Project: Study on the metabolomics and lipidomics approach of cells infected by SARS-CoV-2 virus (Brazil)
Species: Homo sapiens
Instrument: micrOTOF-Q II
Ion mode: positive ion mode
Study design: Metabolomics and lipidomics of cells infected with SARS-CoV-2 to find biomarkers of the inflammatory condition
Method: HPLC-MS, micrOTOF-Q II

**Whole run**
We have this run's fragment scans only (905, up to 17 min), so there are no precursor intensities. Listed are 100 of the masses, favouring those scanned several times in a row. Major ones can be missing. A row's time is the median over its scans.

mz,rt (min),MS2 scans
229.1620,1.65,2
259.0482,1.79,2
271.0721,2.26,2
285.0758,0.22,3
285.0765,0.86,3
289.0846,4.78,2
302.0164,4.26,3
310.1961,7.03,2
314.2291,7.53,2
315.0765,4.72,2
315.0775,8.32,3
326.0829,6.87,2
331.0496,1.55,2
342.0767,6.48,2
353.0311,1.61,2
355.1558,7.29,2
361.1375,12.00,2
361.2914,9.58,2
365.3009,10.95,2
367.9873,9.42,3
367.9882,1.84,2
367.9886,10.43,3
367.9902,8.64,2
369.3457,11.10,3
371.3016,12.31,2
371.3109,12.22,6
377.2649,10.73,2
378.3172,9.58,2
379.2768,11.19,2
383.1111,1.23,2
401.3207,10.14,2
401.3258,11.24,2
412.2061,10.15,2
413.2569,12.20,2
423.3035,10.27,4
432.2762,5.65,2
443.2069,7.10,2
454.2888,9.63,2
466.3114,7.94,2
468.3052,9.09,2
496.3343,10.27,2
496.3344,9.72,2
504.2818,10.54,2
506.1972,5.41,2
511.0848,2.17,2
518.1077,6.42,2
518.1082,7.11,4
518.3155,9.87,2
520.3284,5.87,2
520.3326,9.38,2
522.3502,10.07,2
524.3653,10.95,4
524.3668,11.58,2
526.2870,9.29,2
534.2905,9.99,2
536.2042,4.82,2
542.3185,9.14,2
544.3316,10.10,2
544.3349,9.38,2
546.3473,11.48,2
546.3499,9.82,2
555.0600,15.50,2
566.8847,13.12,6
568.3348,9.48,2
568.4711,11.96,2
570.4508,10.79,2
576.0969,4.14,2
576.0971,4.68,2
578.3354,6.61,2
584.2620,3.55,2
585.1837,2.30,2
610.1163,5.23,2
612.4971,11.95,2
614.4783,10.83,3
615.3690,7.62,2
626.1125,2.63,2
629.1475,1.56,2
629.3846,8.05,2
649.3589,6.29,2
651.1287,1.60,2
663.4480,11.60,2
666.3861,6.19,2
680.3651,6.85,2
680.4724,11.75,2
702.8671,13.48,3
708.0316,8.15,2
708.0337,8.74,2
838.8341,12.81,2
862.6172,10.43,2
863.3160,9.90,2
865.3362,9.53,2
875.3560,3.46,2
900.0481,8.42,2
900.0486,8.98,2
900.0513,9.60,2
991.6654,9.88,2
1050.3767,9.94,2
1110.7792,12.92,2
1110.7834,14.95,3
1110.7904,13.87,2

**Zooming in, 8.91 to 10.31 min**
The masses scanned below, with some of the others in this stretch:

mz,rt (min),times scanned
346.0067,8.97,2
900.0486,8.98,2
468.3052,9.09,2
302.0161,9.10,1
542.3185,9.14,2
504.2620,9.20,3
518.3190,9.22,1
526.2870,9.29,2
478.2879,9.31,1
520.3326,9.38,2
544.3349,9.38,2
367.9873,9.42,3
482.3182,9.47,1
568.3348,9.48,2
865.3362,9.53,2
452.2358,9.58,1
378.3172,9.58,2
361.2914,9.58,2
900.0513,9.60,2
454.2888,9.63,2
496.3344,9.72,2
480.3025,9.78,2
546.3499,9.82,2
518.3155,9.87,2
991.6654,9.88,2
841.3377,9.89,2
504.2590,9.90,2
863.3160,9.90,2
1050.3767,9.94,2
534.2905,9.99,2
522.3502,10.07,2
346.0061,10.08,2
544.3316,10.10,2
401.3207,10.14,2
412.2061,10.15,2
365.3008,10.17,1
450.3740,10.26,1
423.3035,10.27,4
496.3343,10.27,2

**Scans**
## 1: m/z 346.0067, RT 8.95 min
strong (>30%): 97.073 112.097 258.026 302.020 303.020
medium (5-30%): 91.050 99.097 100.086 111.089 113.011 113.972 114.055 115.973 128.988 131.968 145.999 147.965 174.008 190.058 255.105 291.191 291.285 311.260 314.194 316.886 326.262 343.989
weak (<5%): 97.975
Mass differences fit CO2 to 302.020. Fragments with one fitting formula: 114.055 C5H8NO2+, 100.086 C4H10N3+. No formula scored well. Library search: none.

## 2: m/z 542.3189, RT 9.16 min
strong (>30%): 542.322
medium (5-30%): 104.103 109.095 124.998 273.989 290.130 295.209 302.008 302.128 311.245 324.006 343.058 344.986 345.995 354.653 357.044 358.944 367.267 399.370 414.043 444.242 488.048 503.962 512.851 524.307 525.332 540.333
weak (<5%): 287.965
Best ion formula, uncertain: C28H49NO7P+.

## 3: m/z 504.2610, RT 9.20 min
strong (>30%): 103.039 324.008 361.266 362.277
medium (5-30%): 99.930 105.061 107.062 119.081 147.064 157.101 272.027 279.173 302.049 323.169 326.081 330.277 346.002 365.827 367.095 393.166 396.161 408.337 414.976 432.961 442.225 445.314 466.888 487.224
Fragments with one fitting formula: 157.101 C12H13+, 119.081 C4H11N2O2+, 103.039 C4H7O3+. No formula scored well. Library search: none.

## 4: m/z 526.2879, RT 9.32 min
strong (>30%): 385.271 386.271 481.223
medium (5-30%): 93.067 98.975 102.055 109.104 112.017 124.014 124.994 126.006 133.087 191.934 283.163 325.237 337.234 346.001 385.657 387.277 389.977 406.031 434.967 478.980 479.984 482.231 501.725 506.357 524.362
lysophosphatidylethanolamine; LPE 22:6; C27H44NO7P; [M+H]+.
Peak formulas, by exact mass: 482.231: C24H37NO7P+ (C3H8 lost); 385.271: C25H37O3+ (C2H8NO4P lost); 337.234: C20H33O4+ (C7H12NO3P lost); 325.237: C19H33O4+; 283.163: C12H28O5P+; 124.014: C6H4O3+•; 102.055: C4H8NO2+

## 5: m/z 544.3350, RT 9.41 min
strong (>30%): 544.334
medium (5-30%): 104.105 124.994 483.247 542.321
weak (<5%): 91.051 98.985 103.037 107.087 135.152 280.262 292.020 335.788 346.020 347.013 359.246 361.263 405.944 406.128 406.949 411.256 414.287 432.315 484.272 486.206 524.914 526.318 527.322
Best ion formula, uncertain: C28H51NO7P+.

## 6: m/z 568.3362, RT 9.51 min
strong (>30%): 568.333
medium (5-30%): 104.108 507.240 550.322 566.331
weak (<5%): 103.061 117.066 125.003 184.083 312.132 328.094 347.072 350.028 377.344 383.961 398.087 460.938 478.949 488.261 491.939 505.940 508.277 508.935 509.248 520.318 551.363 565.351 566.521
Likely the lipid LPC 22:6 (C30H50NO7P, [M+H]+).

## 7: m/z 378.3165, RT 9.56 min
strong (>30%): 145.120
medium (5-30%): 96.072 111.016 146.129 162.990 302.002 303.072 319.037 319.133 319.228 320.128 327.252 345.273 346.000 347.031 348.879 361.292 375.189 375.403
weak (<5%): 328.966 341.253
Best ion formula, uncertain: C20H44NO5+. This scan alone may not settle the call.

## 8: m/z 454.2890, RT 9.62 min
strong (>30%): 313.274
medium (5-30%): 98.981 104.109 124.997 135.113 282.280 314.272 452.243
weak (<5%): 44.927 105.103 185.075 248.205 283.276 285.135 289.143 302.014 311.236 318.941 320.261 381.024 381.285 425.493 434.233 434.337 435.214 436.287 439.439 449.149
[M+H]+ of LPE 16:0, C21H44NO7P (rule-based lipid annotation). Branching and the place of the chain on the backbone are not determined.
Peak formulas, by exact mass: 313.274: C19H37O3+ (C2H8NO4P lost)

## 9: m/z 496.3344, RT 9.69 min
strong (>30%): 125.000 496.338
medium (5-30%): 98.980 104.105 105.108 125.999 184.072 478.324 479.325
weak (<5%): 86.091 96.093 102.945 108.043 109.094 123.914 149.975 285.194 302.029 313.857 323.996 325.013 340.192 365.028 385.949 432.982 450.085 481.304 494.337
The ion is C24H51NO7P+. Estimated probability 0.98. Class: Glycerophospholipids.
Peak formulas, by exact mass: 496.338: C24H51NO7P+ precursor; 478.324: C24H49NO6P+ (H2O lost); 184.072: C5H15NO4P+; 125.000: C2H6O4P+; 108.043: C6H6NO+

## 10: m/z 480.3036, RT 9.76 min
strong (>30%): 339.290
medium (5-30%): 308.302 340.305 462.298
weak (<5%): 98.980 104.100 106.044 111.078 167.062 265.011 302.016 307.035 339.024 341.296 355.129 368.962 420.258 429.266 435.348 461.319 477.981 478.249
Lipid: LPE 18:1 (C23H46NO7P, [M+H]+). The chain is known only by its carbons and double bonds.
Peak formulas, by exact mass: 462.298: C23H45NO6P+ (H2O lost); 339.290: C21H39O3+ (C2H8NO4P lost)

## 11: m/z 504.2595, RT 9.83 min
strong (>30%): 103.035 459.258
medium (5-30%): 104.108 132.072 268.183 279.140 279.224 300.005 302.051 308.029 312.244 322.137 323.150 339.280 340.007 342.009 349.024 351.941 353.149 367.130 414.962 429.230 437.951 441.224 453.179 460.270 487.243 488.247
Mass differences fit CO2 to 460.270, C2H5NO2 to 429.230. No formula scored well. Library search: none.

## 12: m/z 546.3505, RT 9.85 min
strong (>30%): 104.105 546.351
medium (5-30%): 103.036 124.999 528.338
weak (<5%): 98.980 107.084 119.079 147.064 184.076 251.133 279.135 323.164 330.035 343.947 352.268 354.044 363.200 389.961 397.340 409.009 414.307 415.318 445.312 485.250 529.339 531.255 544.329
Likely the lipid LPC 20:3 (C28H52NO7P, [M+H]+). Estimated probability 0.90.
Peak formulas, by exact mass: 546.351: C28H53NO7P+ precursor; 528.338: C28H51NO6P+ (H2O lost); 415.318: C27H43O3+; 147.064: C6H11O4+; 124.999: C2H6O4P+; 104.105: C5H14NO+

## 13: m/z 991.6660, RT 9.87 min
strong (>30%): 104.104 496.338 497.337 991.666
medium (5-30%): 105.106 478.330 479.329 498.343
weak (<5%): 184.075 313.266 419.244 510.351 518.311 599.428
Best ion formula, uncertain: C48H101N2O14P2+. Estimated probability 0.82. Class: Glycerophospholipids.

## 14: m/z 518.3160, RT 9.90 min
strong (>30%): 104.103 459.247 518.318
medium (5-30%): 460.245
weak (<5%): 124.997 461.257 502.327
A weak lead: LPC 16:0, C24H50NO7P, [M+Na]+. Estimated probability 0.55.
Peak formulas, by exact mass: 518.318: C24H50NNaO7P+ precursor; 459.247: C21H41NaO7P+ (C3H9N lost)

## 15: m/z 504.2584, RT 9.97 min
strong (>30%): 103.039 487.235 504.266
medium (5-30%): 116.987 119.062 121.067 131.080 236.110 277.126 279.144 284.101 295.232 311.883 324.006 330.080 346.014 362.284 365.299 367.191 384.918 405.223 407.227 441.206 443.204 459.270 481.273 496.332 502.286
Mass differences fit NH3 to 487.235. Fragments with one fitting formula: 103.039 C4H7O3+. No formula scored well. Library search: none.

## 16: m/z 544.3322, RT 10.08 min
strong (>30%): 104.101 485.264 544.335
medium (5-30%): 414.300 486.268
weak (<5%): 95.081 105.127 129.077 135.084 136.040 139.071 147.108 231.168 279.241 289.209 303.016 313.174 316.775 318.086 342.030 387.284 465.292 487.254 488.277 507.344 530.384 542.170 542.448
Likely the lipid LPC 18:1 (C26H52NO7P, [M+Na]+). Estimated probability 0.75.
Peak formulas, by exact mass: 544.335: C26H52NNaO7P+ precursor; 485.264: C23H43NaO7P+ (C3H9N lost)

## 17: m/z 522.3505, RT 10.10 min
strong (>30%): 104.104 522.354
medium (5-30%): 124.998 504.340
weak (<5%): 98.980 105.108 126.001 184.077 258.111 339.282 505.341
Elutes with scan 16, and together they fit one molecule, C26H52NO7P, as [M+Na]+ there and [M+H]+ here. That would make the ion C26H53NO7P+.

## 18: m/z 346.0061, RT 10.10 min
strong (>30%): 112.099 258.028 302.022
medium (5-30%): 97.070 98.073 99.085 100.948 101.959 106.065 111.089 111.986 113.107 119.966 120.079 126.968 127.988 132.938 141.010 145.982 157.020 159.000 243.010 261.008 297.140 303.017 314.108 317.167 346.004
Fragments with one fitting formula: 113.107 C6H13N2+, 106.065 C7H8N+. No formula scored well. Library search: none.

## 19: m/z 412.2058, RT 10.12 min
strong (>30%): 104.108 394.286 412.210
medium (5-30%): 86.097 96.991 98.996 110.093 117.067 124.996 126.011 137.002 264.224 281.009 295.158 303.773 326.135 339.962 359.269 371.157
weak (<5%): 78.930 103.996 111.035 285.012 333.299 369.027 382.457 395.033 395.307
Fragments with one fitting formula: 104.108 C5H14NO+, 86.097 C5H12N+. Possible markers: 104.108 (choline). No formula scored well. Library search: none.

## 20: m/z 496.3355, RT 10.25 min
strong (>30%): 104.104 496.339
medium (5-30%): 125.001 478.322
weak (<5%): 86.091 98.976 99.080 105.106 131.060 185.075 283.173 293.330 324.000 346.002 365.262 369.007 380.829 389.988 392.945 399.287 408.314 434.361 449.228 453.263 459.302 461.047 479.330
The ion is C24H51NO7P+. This scan alone may not settle the call.

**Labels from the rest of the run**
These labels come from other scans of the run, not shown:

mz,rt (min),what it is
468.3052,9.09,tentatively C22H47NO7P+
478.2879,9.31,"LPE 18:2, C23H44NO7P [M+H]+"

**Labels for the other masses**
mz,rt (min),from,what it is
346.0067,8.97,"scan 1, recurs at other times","unknown (perhaps background, or a peak's tail)"
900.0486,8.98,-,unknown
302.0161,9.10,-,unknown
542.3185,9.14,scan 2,tentatively C28H49NO7P+
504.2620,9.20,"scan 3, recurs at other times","unknown (perhaps background, or a peak's tail)"
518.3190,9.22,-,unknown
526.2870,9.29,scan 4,"LPE 22:6, C27H44NO7P [M+H]+"
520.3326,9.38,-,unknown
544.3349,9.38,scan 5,tentatively C28H51NO7P+
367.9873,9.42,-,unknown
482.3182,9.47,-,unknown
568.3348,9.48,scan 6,"likely LPC 22:6, C30H50NO7P [M+H]+"
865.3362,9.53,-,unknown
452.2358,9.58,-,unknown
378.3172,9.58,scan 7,tentatively C20H44NO5+
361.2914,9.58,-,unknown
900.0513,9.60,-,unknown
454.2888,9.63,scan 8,"LPE 16:0, C21H44NO7P [M+H]+"
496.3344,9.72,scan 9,C24H51NO7P+
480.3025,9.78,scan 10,"LPE 18:1, C23H46NO7P [M+H]+"
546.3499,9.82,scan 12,"likely LPC 20:3, C28H52NO7P [M+H]+"
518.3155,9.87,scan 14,"tentatively LPC 16:0, C24H50NO7P [M+Na]+"
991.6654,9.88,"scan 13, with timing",probably [2M+H]+ of the molecule that gives 518.3155 (tentatively LPC 16:0)
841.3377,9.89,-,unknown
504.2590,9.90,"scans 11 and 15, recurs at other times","unknown (perhaps background, or a peak's tail)"
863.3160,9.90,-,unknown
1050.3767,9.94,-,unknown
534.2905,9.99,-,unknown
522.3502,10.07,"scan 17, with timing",probably [M+H]+ of the molecule that gives 544.3316 (likely LPC 18:1)
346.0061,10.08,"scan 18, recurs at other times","unknown (perhaps background, or a peak's tail)"
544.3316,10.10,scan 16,"likely LPC 18:1, C26H52NO7P [M+Na]+"
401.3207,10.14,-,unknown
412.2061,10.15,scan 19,unknown
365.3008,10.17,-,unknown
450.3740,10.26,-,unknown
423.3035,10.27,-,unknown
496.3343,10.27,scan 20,probably C24H51NO7P+

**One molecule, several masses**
- At 9.87 min, 2 masses probably come from one molecule, tentatively LPC 16:0 (C24H50NO7P): 518.3155 [M+Na]+ and 991.6654 [2M+H]+.
- At 10.10 min, 2 masses probably come from one molecule, likely LPC 18:1 (C26H52NO7P): 544.3316 [M+Na]+ and 522.3502 [M+H]+.